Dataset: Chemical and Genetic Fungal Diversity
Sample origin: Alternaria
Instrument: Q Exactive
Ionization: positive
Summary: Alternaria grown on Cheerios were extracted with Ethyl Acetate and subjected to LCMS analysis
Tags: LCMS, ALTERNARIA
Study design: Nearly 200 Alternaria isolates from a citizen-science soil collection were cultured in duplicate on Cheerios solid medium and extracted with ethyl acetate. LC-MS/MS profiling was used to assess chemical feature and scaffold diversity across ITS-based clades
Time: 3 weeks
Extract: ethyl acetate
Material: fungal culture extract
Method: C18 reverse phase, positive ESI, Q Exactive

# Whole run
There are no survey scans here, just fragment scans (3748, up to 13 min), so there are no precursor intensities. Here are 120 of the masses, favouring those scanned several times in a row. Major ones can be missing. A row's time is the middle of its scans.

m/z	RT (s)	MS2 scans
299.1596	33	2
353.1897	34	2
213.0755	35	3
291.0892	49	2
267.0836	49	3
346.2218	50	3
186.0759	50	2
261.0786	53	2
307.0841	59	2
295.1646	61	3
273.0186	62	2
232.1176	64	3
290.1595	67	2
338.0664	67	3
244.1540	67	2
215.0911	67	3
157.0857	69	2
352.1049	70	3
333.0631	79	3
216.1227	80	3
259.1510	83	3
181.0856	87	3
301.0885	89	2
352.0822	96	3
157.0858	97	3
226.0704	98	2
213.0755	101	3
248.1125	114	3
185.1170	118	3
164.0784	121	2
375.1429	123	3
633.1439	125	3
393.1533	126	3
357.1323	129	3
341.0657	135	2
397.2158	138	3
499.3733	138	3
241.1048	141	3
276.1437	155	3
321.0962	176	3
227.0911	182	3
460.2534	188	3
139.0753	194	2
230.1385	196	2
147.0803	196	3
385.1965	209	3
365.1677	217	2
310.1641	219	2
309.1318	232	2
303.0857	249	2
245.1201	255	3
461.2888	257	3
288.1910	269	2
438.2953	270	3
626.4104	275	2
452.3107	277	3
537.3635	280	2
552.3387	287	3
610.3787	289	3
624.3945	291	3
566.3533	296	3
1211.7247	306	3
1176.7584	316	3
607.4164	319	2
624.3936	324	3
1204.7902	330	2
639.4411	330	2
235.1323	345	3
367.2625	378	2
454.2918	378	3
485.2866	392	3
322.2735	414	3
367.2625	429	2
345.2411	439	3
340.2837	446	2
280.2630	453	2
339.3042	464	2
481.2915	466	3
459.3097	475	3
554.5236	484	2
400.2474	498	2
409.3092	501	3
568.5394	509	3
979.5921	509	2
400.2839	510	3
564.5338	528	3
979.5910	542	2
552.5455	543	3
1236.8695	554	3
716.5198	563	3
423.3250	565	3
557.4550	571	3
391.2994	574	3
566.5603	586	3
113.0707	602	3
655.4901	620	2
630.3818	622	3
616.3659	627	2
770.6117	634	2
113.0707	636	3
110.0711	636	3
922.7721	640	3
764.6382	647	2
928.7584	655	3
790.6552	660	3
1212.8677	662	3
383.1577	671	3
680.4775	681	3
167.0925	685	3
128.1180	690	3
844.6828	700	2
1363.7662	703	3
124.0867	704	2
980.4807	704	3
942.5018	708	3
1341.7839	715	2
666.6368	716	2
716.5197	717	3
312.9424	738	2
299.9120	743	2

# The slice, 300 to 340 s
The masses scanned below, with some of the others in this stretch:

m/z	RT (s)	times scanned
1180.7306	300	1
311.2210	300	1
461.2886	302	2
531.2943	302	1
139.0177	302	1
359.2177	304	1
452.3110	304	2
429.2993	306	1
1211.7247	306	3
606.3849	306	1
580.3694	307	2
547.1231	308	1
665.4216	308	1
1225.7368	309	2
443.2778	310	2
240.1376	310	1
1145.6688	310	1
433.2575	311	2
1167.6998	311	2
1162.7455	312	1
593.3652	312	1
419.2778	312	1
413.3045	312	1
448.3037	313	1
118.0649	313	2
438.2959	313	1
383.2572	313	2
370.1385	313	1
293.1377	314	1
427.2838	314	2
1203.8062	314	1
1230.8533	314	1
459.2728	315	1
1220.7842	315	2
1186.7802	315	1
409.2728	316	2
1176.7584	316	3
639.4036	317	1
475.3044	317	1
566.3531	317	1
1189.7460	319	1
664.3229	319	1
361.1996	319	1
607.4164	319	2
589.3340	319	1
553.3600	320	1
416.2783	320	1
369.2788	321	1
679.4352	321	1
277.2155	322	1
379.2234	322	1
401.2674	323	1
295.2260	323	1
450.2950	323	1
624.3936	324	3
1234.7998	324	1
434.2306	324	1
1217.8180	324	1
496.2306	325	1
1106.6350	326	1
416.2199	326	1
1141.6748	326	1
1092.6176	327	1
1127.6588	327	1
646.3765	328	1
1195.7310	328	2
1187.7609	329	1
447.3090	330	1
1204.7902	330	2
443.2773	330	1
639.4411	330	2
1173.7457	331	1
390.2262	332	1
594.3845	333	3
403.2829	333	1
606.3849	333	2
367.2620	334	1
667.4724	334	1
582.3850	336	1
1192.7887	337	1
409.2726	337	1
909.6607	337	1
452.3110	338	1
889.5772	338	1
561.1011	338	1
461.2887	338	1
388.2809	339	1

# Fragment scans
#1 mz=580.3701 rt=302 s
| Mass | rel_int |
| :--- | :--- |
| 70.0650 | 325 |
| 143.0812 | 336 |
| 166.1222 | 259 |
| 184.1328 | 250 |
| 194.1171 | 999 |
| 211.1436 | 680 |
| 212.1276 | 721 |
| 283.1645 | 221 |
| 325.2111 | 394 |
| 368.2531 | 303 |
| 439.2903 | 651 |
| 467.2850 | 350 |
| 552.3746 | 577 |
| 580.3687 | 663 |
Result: Likely formula C29H49N5O7 ([M+H]+, ion C29H50N5O7+). Confidence 1.00.
Annotated peaks: m/z 70.0650 C4H8N+ | m/z 143.0812 C6H11N2O2+ | m/z 166.1222 C10H16NO+ | m/z 184.1328 C10H18NO2+ | m/z 194.1171 C11H16NO2+ | m/z 211.1436 C11H19N2O2+ | m/z 212.1276 C11H18NO3+ | m/z 283.1645 C14H23N2O4+ | m/z 325.2111 C17H29N2O4+ | m/z 368.2531 C19H34N3O4+ | m/z 439.2903 C22H39N4O5+ | m/z 467.2850 C23H39N4O6+ | m/z 552.3746 C28H50N5O6+ loss of CO | m/z 580.3687 precursor

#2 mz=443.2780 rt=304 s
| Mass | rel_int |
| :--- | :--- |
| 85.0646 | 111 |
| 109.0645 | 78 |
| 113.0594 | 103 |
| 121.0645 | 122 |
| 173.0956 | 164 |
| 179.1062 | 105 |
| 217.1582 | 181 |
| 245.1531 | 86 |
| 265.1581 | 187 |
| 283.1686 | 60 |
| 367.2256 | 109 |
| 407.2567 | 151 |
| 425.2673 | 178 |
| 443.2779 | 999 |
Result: Ion formula C27H39O5+; adduct and structure open. Confidence 1.00.
Annotated peaks: m/z 85.0646 C5H9O+ | m/z 109.0645 C7H9O+ | m/z 113.0594 C6H9O2+ | m/z 121.0645 C8H9O+ | m/z 173.0956 C12H13O+ | m/z 179.1062 C11H15O2+ | m/z 217.1582 C15H21O+ | m/z 245.1531 C16H21O2+ | m/z 265.1581 C19H21O+ | m/z 283.1686 C19H23O2+ | m/z 367.2256 C24H31O3+ loss of C3H8O2 | m/z 407.2567 C27H35O3+ loss of 2 H2O | m/z 425.2673 C27H37O4+ loss of H2O | m/z 443.2779 precursor

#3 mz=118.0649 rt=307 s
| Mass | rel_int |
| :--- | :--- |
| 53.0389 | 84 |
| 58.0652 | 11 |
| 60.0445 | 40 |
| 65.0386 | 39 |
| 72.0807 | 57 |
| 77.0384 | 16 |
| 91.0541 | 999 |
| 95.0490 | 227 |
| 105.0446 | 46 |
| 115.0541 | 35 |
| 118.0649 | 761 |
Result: Ion formula C8H8N+; adduct and structure open. Confidence 1.00.
Annotated peaks: m/z 53.0389 C4H5+ loss of C4H3N | m/z 91.0541 C7H7+ loss of HCN | m/z 118.0649 precursor

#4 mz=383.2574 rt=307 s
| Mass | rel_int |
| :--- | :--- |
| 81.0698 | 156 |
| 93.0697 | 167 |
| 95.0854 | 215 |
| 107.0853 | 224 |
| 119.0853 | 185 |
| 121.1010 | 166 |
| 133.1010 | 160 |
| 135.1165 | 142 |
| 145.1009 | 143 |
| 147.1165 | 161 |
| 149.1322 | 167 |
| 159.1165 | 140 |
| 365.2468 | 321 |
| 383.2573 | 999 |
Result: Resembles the [M+H-H2O]+ spectrum of 9-acetyl-17-hydroxy-10,14-dimethyl-20-oxahexacyclo[11.9.0.0<2,10>.0<4,9>.0<14, 19>.0<19,21>]docosane (CC(=O)C12CCCCC1CC1C3CC4OC45CC(O)CCC5(C)C3CCC12C, m/z 369.2788); the precursor differs by +O -H2. Ion formula C25H35O3+. Treat the relationship as a lead only.
Annotated peaks: m/z 81.0698 C6H9+ | m/z 93.0697 C7H9+ | m/z 95.0854 C7H11+ | m/z 107.0853 C8H11+ | m/z 119.0853 C9H11+ | m/z 121.1010 C9H13+ | m/z 133.1010 C10H13+ | m/z 135.1165 C10H15+ | m/z 145.1009 C11H13+ | m/z 147.1165 C11H15+ | m/z 149.1322 C11H17+ | m/z 159.1165 C12H15+ | m/z 365.2468 C25H33O2+ loss of H2O | m/z 383.2573 precursor

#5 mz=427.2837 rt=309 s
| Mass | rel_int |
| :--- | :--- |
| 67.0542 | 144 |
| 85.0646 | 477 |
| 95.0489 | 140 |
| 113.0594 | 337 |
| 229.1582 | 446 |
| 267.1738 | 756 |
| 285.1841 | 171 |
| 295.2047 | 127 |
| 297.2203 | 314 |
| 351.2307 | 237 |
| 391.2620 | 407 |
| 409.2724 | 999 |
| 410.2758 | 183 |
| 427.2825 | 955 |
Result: Ion formula C27H39O4+; adduct and structure open. Confidence 0.99.
Annotated peaks: m/z 67.0542 C5H7+ | m/z 85.0646 C5H9O+ | m/z 95.0489 C6H7O+ | m/z 113.0594 C6H9O2+ | m/z 229.1582 C16H21O+ | m/z 267.1738 C19H23O+ | m/z 285.1841 C19H25O2+ | m/z 295.2047 C21H27O+ | m/z 297.2203 C21H29O+ | m/z 351.2307 C24H31O2+ loss of C3H8O2 | m/z 391.2620 C27H35O2+ loss of 2 H2O | m/z 409.2724 C27H37O3+ loss of H2O | m/z 427.2825 precursor

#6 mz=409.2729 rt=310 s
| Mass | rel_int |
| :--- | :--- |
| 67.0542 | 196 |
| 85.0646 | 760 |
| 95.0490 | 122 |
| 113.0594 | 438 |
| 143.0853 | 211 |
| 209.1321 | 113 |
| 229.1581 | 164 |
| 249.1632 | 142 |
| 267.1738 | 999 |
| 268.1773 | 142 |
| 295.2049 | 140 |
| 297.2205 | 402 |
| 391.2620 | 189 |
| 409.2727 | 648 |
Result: Tentative composition C27H37O3+. Confidence 0.55.
Annotated peaks: m/z 67.0542 C5H7+ | m/z 85.0646 C5H9O+ | m/z 95.0490 C6H7O+ | m/z 113.0594 C6H9O2+ | m/z 143.0853 C11H11+ | m/z 209.1321 C16H17+ | m/z 229.1581 C16H21O+ | m/z 249.1632 C19H21+ | m/z 267.1738 C19H23O+ | m/z 295.2049 C21H27O+ | m/z 297.2205 C21H29O+ | m/z 391.2620 C27H35O2+ loss of H2O | m/z 409.2727 precursor

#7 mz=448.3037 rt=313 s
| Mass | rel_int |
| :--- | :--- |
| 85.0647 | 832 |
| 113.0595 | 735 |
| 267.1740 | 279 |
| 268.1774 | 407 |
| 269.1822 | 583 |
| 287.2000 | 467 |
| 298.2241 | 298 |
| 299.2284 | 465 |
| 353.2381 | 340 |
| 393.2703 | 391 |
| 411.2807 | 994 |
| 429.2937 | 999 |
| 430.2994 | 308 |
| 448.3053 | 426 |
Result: Tentative composition C26H42NO5+. This ion alone may not settle the call.

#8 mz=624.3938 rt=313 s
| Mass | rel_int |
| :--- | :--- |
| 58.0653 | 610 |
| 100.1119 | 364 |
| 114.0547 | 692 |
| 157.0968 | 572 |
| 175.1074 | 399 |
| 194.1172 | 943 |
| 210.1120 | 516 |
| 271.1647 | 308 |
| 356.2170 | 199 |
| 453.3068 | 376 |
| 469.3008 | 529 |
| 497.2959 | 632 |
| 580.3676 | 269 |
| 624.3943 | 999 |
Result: Likely formula C31H53N5O8 ([M+H]+, ion C31H54N5O8+). Confidence 0.99.
Annotated peaks: m/z 58.0653 C3H8N+ | m/z 100.1119 C6H14N+ | m/z 114.0547 C5H8NO2+ | m/z 157.0968 C7H13N2O2+ | m/z 175.1074 C7H15N2O3+ | m/z 194.1172 C11H16NO2+ | m/z 210.1120 C11H16NO3+ | m/z 271.1647 C13H23N2O4+ | m/z 356.2170 C17H30N3O5+ | m/z 453.3068 C23H41N4O5+ | m/z 469.3008 C23H41N4O6+ | m/z 497.2959 C24H41N4O7+ | m/z 580.3676 C29H50N5O7+ loss of C2H4O | m/z 624.3943 precursor

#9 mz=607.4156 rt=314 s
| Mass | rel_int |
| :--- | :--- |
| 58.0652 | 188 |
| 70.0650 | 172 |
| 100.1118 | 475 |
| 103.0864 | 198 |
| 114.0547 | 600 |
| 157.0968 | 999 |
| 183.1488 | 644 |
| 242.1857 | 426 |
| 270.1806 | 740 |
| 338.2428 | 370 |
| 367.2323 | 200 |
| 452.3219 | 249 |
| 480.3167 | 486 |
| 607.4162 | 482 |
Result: Likely formula C31H54N6O6 ([M+H]+, ion C31H55N6O6+). Confidence 0.99.
Annotated peaks: m/z 58.0652 C3H8N+ | m/z 70.0650 C4H8N+ | m/z 100.1118 C6H14N+ | m/z 103.0864 C4H11N2O+ | m/z 114.0547 C5H8NO2+ | m/z 157.0968 C7H13N2O2+ | m/z 183.1488 C10H19N2O+ | m/z 242.1857 C12H24N3O2+ | m/z 270.1806 C13H24N3O3+ | m/z 338.2428 C18H32N3O3+ | m/z 367.2323 C18H31N4O4+ | m/z 452.3219 C23H42N5O4+ | m/z 480.3167 C24H42N5O5+ | m/z 607.4162 precursor

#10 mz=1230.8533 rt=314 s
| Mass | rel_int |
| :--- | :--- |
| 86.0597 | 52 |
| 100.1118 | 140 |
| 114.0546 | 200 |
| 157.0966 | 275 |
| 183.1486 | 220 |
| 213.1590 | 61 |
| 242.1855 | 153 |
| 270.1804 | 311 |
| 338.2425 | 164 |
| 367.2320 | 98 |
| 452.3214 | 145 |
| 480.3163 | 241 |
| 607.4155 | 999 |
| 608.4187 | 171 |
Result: Elutes with scan 9, and the two masses fit one molecule, C31H54N6O6, as [M+H]+ there and [2M+NH4]+ here. The ion is then C62H112N13O12+.
Annotated peaks: m/z 86.0597 C4H8NO+ | m/z 100.1118 C6H14N+ | m/z 114.0546 C5H8NO2+ | m/z 157.0966 C7H13N2O2+ | m/z 183.1486 C10H19N2O+ | m/z 213.1590 C11H21N2O2+ | m/z 242.1855 C12H24N3O2+ | m/z 270.1804 C13H24N3O3+ | m/z 338.2425 C18H32N3O3+ | m/z 367.2320 C17H35O8+

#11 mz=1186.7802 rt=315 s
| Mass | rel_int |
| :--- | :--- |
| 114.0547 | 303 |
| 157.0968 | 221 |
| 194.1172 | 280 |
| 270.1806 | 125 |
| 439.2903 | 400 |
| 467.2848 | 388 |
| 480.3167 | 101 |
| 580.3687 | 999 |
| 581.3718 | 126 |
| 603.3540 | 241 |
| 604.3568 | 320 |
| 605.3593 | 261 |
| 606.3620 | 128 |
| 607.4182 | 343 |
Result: By mass alone: 157.0968 C7H13N2O2+, 114.0547 C5H8NO2+.

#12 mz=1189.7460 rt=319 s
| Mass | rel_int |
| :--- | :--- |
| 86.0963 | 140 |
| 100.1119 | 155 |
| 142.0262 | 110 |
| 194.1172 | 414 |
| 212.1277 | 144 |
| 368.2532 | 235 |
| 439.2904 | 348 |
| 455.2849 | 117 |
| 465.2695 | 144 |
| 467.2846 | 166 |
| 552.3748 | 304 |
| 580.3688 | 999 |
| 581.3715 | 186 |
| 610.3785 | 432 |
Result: By mass alone: 100.1119 C6H14N+, 86.0963 C5H12N+.

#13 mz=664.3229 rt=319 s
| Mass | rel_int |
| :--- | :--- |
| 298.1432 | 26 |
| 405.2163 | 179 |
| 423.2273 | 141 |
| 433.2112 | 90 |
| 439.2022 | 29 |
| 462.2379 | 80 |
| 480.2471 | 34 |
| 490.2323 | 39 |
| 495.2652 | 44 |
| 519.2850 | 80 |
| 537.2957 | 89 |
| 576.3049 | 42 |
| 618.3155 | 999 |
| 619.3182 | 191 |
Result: Candidate ion formulas, none certain: C36H46N3O9+, score 0.13.

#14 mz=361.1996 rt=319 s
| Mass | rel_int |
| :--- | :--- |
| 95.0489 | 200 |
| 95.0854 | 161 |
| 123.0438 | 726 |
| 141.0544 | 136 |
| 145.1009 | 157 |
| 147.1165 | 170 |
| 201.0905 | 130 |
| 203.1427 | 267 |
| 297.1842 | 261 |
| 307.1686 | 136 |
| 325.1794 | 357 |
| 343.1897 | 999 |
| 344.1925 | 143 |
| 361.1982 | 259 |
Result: Ion formula C21H29O5+; adduct and structure open. Confidence 1.00.
Annotated peaks: m/z 95.0489 C6H7O+ | m/z 95.0854 C7H11+ | m/z 123.0438 C7H7O2+ | m/z 141.0544 C7H9O3+ | m/z 145.1009 C11H13+ | m/z 147.1165 C11H15+ | m/z 201.0905 C13H13O2+ | m/z 203.1427 C14H19O+ | m/z 297.1842 C20H25O2+ loss of CH2O2 + H2O | m/z 307.1686 C21H23O2+ loss of 3 H2O | m/z 325.1794 C21H25O3+ loss of 2 H2O | m/z 343.1897 C21H27O4+ loss of H2O | m/z 361.1982 precursor

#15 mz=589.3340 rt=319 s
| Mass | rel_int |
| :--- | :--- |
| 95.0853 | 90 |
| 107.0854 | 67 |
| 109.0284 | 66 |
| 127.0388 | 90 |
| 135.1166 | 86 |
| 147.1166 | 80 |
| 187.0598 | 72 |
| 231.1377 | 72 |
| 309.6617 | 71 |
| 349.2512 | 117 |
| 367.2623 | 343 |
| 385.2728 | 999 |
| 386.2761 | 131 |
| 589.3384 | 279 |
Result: Likely formula C33H48O9 ([M+H]+, ion C33H49O9+). Confidence 0.91.
Annotated peaks: m/z 95.0853 C7H11+ | m/z 107.0854 C8H11+ | m/z 109.0284 C6H5O2+ | m/z 127.0388 C6H7O3+ | m/z 135.1166 C10H15+ | m/z 147.1166 C11H15+ | m/z 187.0598 C8H11O5+ | m/z 231.1377 C15H19O2+ | m/z 349.2512 C25H33O+ | m/z 367.2623 C25H35O2+ | m/z 385.2728 C25H37O3+ | m/z 589.3384 precursor

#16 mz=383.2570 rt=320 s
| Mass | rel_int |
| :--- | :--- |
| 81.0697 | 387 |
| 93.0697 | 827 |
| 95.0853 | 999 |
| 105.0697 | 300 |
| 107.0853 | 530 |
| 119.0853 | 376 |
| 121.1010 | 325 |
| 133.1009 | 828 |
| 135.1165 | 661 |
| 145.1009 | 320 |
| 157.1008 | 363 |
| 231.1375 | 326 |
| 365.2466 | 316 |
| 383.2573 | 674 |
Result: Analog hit: terpestacin | CC1=CCC2(C)C(=O)C(O)=C(C(C)CO)C2CC=C(C)C(O)CCC(C)=CCC1 | [M+H-H2O]+ | delta -2.0157 | -H2. Ion formula C25H35O3+. The link is tentative.
Annotated peaks: m/z 81.0697 C6H9+ | m/z 93.0697 C7H9+ | m/z 95.0853 C7H11+ | m/z 105.0697 C8H9+ | m/z 107.0853 C8H11+ | m/z 119.0853 C9H11+ | m/z 121.1010 C9H13+ | m/z 133.1009 C10H13+ | m/z 135.1165 C10H15+ | m/z 145.1009 C11H13+ | m/z 157.1008 C12H13+ | m/z 231.1375 C15H19O2+ | m/z 365.2466 C25H33O2+ loss of H2O | m/z 383.2573 precursor

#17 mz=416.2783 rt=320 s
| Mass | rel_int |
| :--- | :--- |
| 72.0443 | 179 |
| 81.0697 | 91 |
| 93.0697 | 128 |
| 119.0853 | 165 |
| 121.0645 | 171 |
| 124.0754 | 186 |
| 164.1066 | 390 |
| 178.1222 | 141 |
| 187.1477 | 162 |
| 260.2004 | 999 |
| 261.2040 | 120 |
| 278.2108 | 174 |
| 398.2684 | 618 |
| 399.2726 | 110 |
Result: Likely formula C25H37NO4 ([M+H]+, ion C25H38NO4+). Confidence 0.79.
Annotated peaks: m/z 72.0443 C3H6NO+ | m/z 81.0697 C6H9+ | m/z 93.0697 C7H9+ | m/z 119.0853 C9H11+ | m/z 121.0645 C8H9O+ | m/z 124.0754 C7H10NO+ | m/z 164.1066 C10H14NO+ | m/z 178.1222 C11H16NO+ | m/z 187.1477 C14H19+ | m/z 260.2004 C17H26NO+ | m/z 278.2108 C17H28NO2+ | m/z 398.2684 C25H36NO3+ loss of H2O

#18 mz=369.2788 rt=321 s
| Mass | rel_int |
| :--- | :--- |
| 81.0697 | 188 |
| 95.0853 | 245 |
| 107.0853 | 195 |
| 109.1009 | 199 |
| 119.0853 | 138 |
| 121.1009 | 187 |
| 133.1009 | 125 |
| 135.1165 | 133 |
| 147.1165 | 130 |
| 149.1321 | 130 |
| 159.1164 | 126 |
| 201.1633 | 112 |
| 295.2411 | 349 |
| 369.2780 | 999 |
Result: Ion formula C25H37O2+; adduct and structure open. Confidence 0.98.
Annotated peaks: m/z 81.0697 C6H9+ | m/z 95.0853 C7H11+ | m/z 107.0853 C8H11+ | m/z 109.1009 C8H13+ | m/z 119.0853 C9H11+ | m/z 121.1009 C9H13+ | m/z 133.1009 C10H13+ | m/z 135.1165 C10H15+ | m/z 147.1165 C11H15+ | m/z 149.1321 C11H17+ | m/z 159.1164 C12H15+ | m/z 201.1633 C15H21+ | m/z 295.2411 C22H31+ loss of C3H6O2 | m/z 369.2780 precursor

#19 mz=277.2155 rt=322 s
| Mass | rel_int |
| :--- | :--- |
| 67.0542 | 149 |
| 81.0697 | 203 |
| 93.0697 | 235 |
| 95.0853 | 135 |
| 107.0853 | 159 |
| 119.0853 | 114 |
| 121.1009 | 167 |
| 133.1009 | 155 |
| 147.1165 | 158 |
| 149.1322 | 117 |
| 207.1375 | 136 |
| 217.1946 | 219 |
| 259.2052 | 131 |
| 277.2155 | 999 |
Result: Ion formula C18H29O2+; adduct and structure open. Confidence 1.00. Likely class: Fatty Acyls.
Annotated peaks: m/z 67.0542 C5H7+ | m/z 81.0697 C6H9+ | m/z 93.0697 C7H9+ | m/z 95.0853 C7H11+ | m/z 107.0853 C8H11+ | m/z 119.0853 C9H11+ | m/z 121.1009 C9H13+ | m/z 133.1009 C10H13+ | m/z 147.1165 C11H15+ | m/z 149.1322 C11H17+ | m/z 207.1375 C13H19O2+ loss of C5H10 | m/z 217.1946 C16H25+ loss of C2H4O2 | m/z 259.2052 C18H27O+ loss of H2O | m/z 277.2155 precursor

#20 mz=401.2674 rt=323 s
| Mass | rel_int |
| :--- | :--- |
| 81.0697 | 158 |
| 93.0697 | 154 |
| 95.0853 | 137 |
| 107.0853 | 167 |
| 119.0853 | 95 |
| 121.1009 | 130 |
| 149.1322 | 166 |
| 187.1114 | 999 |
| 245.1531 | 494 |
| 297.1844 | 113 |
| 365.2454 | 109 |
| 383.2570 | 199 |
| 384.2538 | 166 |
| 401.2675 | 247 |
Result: Ion formula C25H37O4+; adduct and structure open. Confidence 1.00.
Annotated peaks: m/z 81.0697 C6H9+ | m/z 93.0697 C7H9+ | m/z 95.0853 C7H11+ | m/z 107.0853 C8H11+ | m/z 119.0853 C9H11+ | m/z 121.1009 C9H13+ | m/z 149.1322 C11H17+ | m/z 187.1114 C13H15O+ | m/z 245.1531 C16H21O2+ | m/z 297.1844 C20H25O2+ | m/z 383.2570 C25H35O3+ loss of H2O | m/z 401.2675 precursor

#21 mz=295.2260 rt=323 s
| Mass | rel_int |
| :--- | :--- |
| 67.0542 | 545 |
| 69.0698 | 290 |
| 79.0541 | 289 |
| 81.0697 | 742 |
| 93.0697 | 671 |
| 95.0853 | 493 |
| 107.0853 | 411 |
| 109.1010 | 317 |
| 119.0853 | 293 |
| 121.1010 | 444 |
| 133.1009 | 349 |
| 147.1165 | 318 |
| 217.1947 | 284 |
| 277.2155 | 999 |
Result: Ion formula C18H31O3+; adduct and structure open. Confidence 1.00.
Annotated peaks: m/z 67.0542 C5H7+ | m/z 69.0698 C5H9+ | m/z 79.0541 C6H7+ | m/z 81.0697 C6H9+ | m/z 93.0697 C7H9+ | m/z 95.0853 C7H11+ | m/z 107.0853 C8H11+ | m/z 109.1010 C8H13+ | m/z 119.0853 C9H11+ | m/z 121.1010 C9H13+ | m/z 133.1009 C10H13+ | m/z 147.1165 C11H15+ | m/z 217.1947 C16H25+ loss of C2H6O3 | m/z 277.2155 C18H29O2+ loss of H2O

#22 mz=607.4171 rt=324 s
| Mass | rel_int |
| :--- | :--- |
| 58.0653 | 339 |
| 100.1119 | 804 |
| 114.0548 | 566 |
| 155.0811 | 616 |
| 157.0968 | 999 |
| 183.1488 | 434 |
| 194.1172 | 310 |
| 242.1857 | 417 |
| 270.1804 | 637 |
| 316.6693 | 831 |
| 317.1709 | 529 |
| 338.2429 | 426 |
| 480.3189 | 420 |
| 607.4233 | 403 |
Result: Likely formula C31H54N6O6 ([M+H]+, ion C31H55N6O6+). Confidence 0.94.
Annotated peaks: m/z 58.0653 C3H8N+ | m/z 100.1119 C6H14N+ | m/z 114.0548 C5H8NO2+ | m/z 155.0811 C7H11N2O2+ | m/z 157.0968 C7H13N2O2+ | m/z 183.1488 C10H19N2O+ | m/z 194.1172 C11H16NO2+ | m/z 242.1857 C12H24N3O2+ | m/z 270.1804 C13H24N3O3+ | m/z 338.2429 C18H32N3O3+ | m/z 607.4233 precursor

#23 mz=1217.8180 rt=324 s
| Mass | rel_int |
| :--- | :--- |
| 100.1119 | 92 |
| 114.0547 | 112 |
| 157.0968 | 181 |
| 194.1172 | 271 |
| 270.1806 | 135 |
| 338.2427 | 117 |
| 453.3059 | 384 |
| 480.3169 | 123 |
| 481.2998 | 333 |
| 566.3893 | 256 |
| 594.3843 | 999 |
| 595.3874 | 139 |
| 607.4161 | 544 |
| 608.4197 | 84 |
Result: By mass alone: 157.0968 C7H13N2O2+, 114.0547 C5H8NO2+, 100.1119 C6H14N+.

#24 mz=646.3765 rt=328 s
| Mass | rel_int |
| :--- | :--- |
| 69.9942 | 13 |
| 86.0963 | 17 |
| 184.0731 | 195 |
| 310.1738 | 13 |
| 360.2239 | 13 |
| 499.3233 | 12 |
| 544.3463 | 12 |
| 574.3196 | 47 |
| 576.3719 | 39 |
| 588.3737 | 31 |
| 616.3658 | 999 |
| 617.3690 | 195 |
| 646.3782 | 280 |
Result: This mass peaks at the same time as that of scan 8, and the two masses fit one molecule, C31H53N5O8, as [M+H]+ there and [M+Na]+ here. The ion is then C31H53N5NaO8+.
Annotated peaks: m/z 574.3196 C27H45N5NaO7+ loss of C4H8O | m/z 616.3658 C30H51N5NaO7+ loss of CH2O | m/z 646.3782 precursor

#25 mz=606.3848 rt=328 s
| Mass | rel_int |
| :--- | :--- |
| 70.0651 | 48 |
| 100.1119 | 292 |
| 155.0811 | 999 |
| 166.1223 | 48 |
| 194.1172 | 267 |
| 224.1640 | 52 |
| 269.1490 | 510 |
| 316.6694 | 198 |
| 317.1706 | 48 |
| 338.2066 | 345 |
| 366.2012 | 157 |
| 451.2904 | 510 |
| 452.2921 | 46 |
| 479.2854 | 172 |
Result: Likely formula C31H51N5O7 ([M+H]+, ion C31H52N5O7+). Confidence 0.99.
Annotated peaks: m/z 70.0651 C4H8N+ | m/z 100.1119 C6H14N+ | m/z 155.0811 C7H11N2O2+ | m/z 166.1223 C10H16NO+ | m/z 194.1172 C11H16NO2+ | m/z 224.1640 C13H22NO2+ | m/z 269.1490 C13H21N2O4+ | m/z 317.1706 C14H25N2O6+ | m/z 338.2066 C17H28N3O4+ | m/z 366.2012 C18H28N3O5+ | m/z 451.2904 C23H39N4O5+ | m/z 479.2854 C24H39N4O6+

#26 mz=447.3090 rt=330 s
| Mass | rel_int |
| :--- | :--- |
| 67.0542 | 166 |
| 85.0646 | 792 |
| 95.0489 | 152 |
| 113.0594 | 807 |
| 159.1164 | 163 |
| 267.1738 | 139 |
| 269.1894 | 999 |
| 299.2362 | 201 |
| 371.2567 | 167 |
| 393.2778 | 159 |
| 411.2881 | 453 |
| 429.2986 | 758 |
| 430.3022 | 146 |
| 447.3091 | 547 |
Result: Ion formula C27H43O5+; adduct and structure open. Confidence 1.00.
Annotated peaks: m/z 67.0542 C5H7+ | m/z 85.0646 C5H9O+ | m/z 95.0489 C6H7O+ | m/z 113.0594 C6H9O2+ | m/z 159.1164 C12H15+ | m/z 269.1894 C19H25O+ | m/z 299.2362 C21H31O+ | m/z 371.2567 C24H35O3+ loss of C3H8O2 | m/z 393.2778 C27H37O2+ loss of 3 H2O | m/z 411.2881 C27H39O3+ loss of 2 H2O | m/z 429.2986 C27H41O4+ loss of H2O | m/z 447.3091 precursor

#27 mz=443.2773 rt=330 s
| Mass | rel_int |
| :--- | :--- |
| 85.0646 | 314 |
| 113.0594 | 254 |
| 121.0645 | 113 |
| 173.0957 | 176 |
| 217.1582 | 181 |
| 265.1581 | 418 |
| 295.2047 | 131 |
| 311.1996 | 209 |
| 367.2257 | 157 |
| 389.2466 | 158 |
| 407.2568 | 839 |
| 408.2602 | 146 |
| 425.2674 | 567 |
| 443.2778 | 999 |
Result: Ion formula C27H39O5+; adduct and structure open. Confidence 1.00.
Annotated peaks: m/z 85.0646 C5H9O+ | m/z 113.0594 C6H9O2+ | m/z 121.0645 C8H9O+ | m/z 173.0957 C12H13O+ | m/z 217.1582 C15H21O+ | m/z 265.1581 C19H21O+ | m/z 295.2047 C21H27O+ | m/z 311.1996 C21H27O2+ | m/z 367.2257 C24H31O3+ loss of C3H8O2 | m/z 389.2466 C27H33O2+ loss of 3 H2O | m/z 407.2568 C27H35O3+ loss of 2 H2O | m/z 425.2674 C27H37O4+ loss of H2O | m/z 443.2778 precursor

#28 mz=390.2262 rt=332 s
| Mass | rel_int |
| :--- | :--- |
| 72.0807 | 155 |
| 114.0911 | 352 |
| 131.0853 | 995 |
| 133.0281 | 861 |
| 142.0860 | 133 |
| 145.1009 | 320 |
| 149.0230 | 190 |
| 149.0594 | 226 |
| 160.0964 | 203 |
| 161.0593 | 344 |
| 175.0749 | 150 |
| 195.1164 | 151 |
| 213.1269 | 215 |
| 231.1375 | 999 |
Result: Ion formula C22H32NO5+; adduct and structure open. Confidence 1.00.
Annotated peaks: m/z 72.0807 C4H10N+ | m/z 114.0911 C6H12NO+ | m/z 131.0853 C10H11+ | m/z 133.0281 C8H5O2+ | m/z 142.0860 C7H12NO2+ | m/z 145.1009 C11H13+ | m/z 149.0230 C8H5O3+ | m/z 149.0594 C9H9O2+ | m/z 160.0964 C7H14NO3+ | m/z 161.0593 C10H9O2+ | m/z 175.0749 C11H11O2+ | m/z 195.1164 C15H15+ | m/z 213.1269 C15H17O+ | m/z 231.1375 C15H19O2+

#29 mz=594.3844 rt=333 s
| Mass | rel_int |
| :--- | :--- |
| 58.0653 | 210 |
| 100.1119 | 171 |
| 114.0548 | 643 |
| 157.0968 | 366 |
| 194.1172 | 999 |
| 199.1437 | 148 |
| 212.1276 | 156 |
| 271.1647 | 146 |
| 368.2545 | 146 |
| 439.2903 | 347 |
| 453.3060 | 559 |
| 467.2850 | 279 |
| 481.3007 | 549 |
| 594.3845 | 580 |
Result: Ion formula C30H52N5O7+; adduct and structure open. Confidence 1.00.
Annotated peaks: m/z 58.0653 C3H8N+ | m/z 100.1119 C6H14N+ | m/z 114.0548 C5H8NO2+ | m/z 157.0968 C7H13N2O2+ | m/z 194.1172 C11H16NO2+ | m/z 199.1437 C10H19N2O2+ | m/z 212.1276 C11H18NO3+ | m/z 271.1647 C13H23N2O4+ | m/z 368.2545 C19H34N3O4+ | m/z 439.2903 C22H39N4O5+ | m/z 453.3060 C23H41N4O5+ | m/z 467.2850 C23H39N4O6+ | m/z 481.3007 C24H41N4O6+ | m/z 594.3845 precursor

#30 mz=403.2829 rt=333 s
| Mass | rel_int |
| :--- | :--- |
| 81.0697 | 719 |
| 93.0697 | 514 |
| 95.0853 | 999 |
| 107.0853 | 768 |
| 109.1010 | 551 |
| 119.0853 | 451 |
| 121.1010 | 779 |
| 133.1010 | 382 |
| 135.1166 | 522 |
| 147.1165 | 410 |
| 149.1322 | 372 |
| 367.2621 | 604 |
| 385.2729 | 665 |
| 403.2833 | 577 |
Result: [M+H]+ of C25H38O4; best candidate, uncertain: terpestacin, CC1=CCC2(C)C(=O)C(O)=C(C(C)CO)C2CC=C(C)C(O)CCC(C)=CCC1. Confidence 0.51.
Annotated peaks: m/z 81.0697 C6H9+ | m/z 93.0697 C7H9+ | m/z 95.0853 C7H11+ | m/z 107.0853 C8H11+ | m/z 109.1010 C8H13+ | m/z 119.0853 C9H11+ | m/z 121.1010 C9H13+ | m/z 133.1010 C10H13+ | m/z 135.1166 C10H15+ | m/z 147.1165 C11H15+ | m/z 149.1322 C11H17+ | m/z 367.2621 C25H35O2+ loss of 2 H2O | m/z 385.2729 C25H37O3+ loss of H2O | m/z 403.2833 precursor
Possible structures for C25H38O4 [M+H]+ (probability): 0.51 terpestacin, CC1=CCC2(C)C(=O)C(O)=C(C(C)CO)C2CC=C(C)C(O)CCC(C)=CCC1 | 0.49 other

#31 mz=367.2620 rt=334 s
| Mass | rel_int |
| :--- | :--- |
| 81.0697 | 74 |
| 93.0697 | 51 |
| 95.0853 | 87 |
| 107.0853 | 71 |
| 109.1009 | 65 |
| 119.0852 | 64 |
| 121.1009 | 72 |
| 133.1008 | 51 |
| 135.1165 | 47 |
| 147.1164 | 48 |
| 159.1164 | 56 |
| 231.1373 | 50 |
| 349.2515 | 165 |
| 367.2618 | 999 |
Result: Comes out with scan 30, and the two masses fit one molecule, C25H38O4, as [M+H]+ there and [M+H-2H2O]+ here. The ion is then C25H35O2+.
Annotated peaks: m/z 81.0697 C6H9+ | m/z 93.0697 C7H9+ | m/z 95.0853 C7H11+ | m/z 107.0853 C8H11+ | m/z 109.1009 C8H13+ | m/z 119.0852 C9H11+ | m/z 121.1009 C9H13+ | m/z 133.1008 C10H13+ | m/z 135.1165 C10H15+ | m/z 147.1164 C11H15+ | m/z 159.1164 C12H15+ | m/z 231.1373 C15H19O2+ | m/z 349.2515 C25H33O+ loss of H2O | m/z 367.2618 precursor

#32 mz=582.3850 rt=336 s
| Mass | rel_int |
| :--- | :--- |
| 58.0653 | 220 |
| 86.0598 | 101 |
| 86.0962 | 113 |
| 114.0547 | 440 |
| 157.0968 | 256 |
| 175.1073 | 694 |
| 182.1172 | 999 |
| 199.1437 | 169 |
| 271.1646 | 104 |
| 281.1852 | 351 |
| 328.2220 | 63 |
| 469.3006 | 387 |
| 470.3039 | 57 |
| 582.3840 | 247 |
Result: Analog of Destruxin B1 (CCC(C)C1NC(=O)C2CCCCN2C(=O)C(CC(C)C)OC(=O)CCNC(=O)C(C)N(C)C(=O)C(C(C)C)N(C)C1=O); mass difference -26.0157, -C2H2. That gives C29H51N5O7 ([M+H]+). The formula is firmer than the structure.
Annotated peaks: m/z 58.0653 C3H8N+ | m/z 86.0598 C4H8NO+ | m/z 86.0962 C5H12N+ | m/z 114.0547 C5H8NO2+ | m/z 157.0968 C7H13N2O2+ | m/z 175.1073 C7H15N2O3+ | m/z 182.1172 C10H16NO2+ | m/z 199.1437 C10H19N2O2+ | m/z 271.1646 C13H23N2O4+ | m/z 328.2220 C16H30N3O4+ | m/z 469.3006 C23H41N4O6+ | m/z 582.3840 precursor

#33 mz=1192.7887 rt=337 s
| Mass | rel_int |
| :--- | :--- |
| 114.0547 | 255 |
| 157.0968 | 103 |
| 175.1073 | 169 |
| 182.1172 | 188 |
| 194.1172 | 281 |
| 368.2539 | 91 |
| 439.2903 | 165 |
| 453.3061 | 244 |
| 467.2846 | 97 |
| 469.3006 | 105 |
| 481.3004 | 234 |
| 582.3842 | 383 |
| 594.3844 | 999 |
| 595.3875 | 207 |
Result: By mass alone: 157.0968 C7H13N2O2+, 114.0547 C5H8NO2+.

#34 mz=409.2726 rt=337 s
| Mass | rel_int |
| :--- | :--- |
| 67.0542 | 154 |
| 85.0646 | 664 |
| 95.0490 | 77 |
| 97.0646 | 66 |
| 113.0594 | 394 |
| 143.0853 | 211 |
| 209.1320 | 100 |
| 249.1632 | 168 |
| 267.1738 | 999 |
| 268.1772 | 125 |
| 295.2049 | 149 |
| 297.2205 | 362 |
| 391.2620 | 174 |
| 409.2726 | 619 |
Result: Tentative composition C27H37O3+. Confidence 0.55.
Annotated peaks: m/z 67.0542 C5H7+ | m/z 85.0646 C5H9O+ | m/z 95.0490 C6H7O+ | m/z 97.0646 C6H9O+ | m/z 113.0594 C6H9O2+ | m/z 143.0853 C11H11+ | m/z 209.1320 C16H17+ | m/z 249.1632 C19H21+ | m/z 267.1738 C19H23O+ | m/z 295.2049 C21H27O+ | m/z 297.2205 C21H29O+ | m/z 391.2620 C27H35O2+ loss of H2O | m/z 409.2726 precursor

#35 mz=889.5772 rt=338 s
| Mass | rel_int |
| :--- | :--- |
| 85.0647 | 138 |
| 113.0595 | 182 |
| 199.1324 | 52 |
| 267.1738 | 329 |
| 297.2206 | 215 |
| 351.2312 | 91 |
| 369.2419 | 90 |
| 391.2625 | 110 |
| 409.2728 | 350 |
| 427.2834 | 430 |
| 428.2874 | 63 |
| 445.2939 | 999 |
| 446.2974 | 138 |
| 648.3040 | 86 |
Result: Possibly a dimer of the ion at 445.2939. By mass alone: 113.0595 C6H9O2+, 85.0647 C5H9O+.

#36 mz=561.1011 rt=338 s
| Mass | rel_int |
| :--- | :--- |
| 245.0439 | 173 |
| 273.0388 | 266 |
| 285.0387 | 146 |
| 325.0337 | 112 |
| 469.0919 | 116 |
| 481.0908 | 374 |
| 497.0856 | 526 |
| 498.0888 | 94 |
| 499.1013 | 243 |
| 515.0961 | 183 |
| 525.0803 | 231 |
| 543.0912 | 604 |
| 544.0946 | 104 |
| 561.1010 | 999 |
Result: Ion formula C29H21O12+; adduct and structure open. Confidence 0.99.
Annotated peaks: m/z 245.0439 C13H9O5+ | m/z 273.0388 C14H9O6+ | m/z 285.0387 C15H9O6+ | m/z 325.0337 C17H9O7+ | m/z 469.0919 C27H17O8+ loss of C2H4O4 | m/z 481.0908 C28H17O8+ loss of CH4O4 | m/z 497.0856 C28H17O9+ loss of CH2O2 + H2O | m/z 499.1013 C28H19O9+ loss of CH2O3 | m/z 515.0961 C28H19O10+ loss of CH2O2 | m/z 525.0803 C29H17O10+ loss of 2 H2O | m/z 543.0912 C29H19O11+ loss of H2O | m/z 561.1010 precursor

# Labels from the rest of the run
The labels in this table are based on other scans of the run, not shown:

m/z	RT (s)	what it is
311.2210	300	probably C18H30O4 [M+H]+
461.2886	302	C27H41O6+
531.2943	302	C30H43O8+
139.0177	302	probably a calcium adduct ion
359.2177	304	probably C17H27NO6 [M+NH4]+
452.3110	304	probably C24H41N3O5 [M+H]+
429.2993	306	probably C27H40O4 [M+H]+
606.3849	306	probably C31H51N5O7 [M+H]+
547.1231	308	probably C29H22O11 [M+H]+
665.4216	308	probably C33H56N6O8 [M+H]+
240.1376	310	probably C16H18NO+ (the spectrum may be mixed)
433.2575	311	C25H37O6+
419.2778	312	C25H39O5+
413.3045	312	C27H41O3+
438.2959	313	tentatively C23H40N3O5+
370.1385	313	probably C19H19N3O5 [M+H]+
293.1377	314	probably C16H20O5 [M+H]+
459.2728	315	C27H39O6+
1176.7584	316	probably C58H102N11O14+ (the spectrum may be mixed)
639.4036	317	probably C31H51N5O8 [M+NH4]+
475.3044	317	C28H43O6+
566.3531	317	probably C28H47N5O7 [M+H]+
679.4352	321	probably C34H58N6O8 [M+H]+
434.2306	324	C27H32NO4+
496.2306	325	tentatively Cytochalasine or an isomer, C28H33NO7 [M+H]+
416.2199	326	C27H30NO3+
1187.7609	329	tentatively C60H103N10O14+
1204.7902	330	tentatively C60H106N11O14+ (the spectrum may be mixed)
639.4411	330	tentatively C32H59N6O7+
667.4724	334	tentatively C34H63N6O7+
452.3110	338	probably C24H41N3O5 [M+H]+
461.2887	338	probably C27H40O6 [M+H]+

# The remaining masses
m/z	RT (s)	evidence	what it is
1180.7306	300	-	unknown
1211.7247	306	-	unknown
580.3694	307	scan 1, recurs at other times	probably C29H49N5O7 [M+H]+ (perhaps background, or a peak's tail)
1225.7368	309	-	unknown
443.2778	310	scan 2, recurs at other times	C27H39O5+ (perhaps background, or a peak's tail)
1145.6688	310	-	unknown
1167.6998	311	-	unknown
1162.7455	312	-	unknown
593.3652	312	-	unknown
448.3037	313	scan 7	tentatively C26H42NO5+
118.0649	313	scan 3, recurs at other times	C8H8N+ (perhaps background, or a peak's tail)
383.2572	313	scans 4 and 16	C25H35O3+
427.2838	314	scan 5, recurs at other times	C27H39O4+ (perhaps background, or a peak's tail)
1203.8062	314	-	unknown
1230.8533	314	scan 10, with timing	probably [2M+NH4]+ of the molecule that gives 607.4164 (C31H54N6O6)
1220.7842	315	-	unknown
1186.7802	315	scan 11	unknown
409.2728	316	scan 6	tentatively C27H37O3+
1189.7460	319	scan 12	unknown
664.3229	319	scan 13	unknown
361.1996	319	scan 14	C21H29O5+
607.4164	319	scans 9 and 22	probably C31H54N6O6 [M+H]+
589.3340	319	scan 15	probably C33H48O9 [M+H]+
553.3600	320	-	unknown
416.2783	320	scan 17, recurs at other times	probably C25H37NO4 [M+H]+ (perhaps background, or a peak's tail)
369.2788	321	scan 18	C25H37O2+
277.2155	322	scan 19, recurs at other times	C18H29O2+ (perhaps background, or a peak's tail)
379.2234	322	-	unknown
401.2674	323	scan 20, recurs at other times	C25H37O4+ (perhaps background, or a peak's tail)
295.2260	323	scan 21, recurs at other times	C18H31O3+ (perhaps background, or a peak's tail)
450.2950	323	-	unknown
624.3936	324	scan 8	probably C31H53N5O8 [M+H]+
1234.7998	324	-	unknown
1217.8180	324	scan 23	unknown
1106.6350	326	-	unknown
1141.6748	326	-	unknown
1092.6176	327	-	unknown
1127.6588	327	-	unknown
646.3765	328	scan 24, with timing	probably [M+Na]+ of the molecule that gives 624.3936 (C31H53N5O8)
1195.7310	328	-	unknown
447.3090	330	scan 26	C27H43O5+
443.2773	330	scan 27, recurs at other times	C27H39O5+ (perhaps background, or a peak's tail)
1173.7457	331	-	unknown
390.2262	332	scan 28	C22H32NO5+
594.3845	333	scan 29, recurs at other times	C30H52N5O7+ (perhaps background, or a peak's tail)
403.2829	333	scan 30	tentatively terpestacin, C25H38O4 [M+H]+
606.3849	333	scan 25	probably C31H51N5O7 [M+H]+
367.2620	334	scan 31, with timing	probably [M+H-2H2O]+ of the molecule that gives 403.2829 (tentatively terpestacin)
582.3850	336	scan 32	probably C29H51N5O7 [M+H]+
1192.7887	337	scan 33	unknown
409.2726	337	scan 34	tentatively C27H37O3+
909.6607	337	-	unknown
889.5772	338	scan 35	unknown
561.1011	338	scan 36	C29H21O12+
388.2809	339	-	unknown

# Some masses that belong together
- At 319 s, 2 masses probably come from one molecule, C31H54N6O6: 607.4164 [M+H]+ and 1230.8533 [2M+NH4]+.
- At 324 s, 2 masses probably come from one molecule, C31H53N5O8: 624.3936 [M+H]+ and 646.3765 [M+Na]+.
- At 333 s, 2 masses probably come from one molecule, tentatively terpestacin (C25H38O4): 403.2829 [M+H]+ and 367.2620 [M+H-2H2O]+.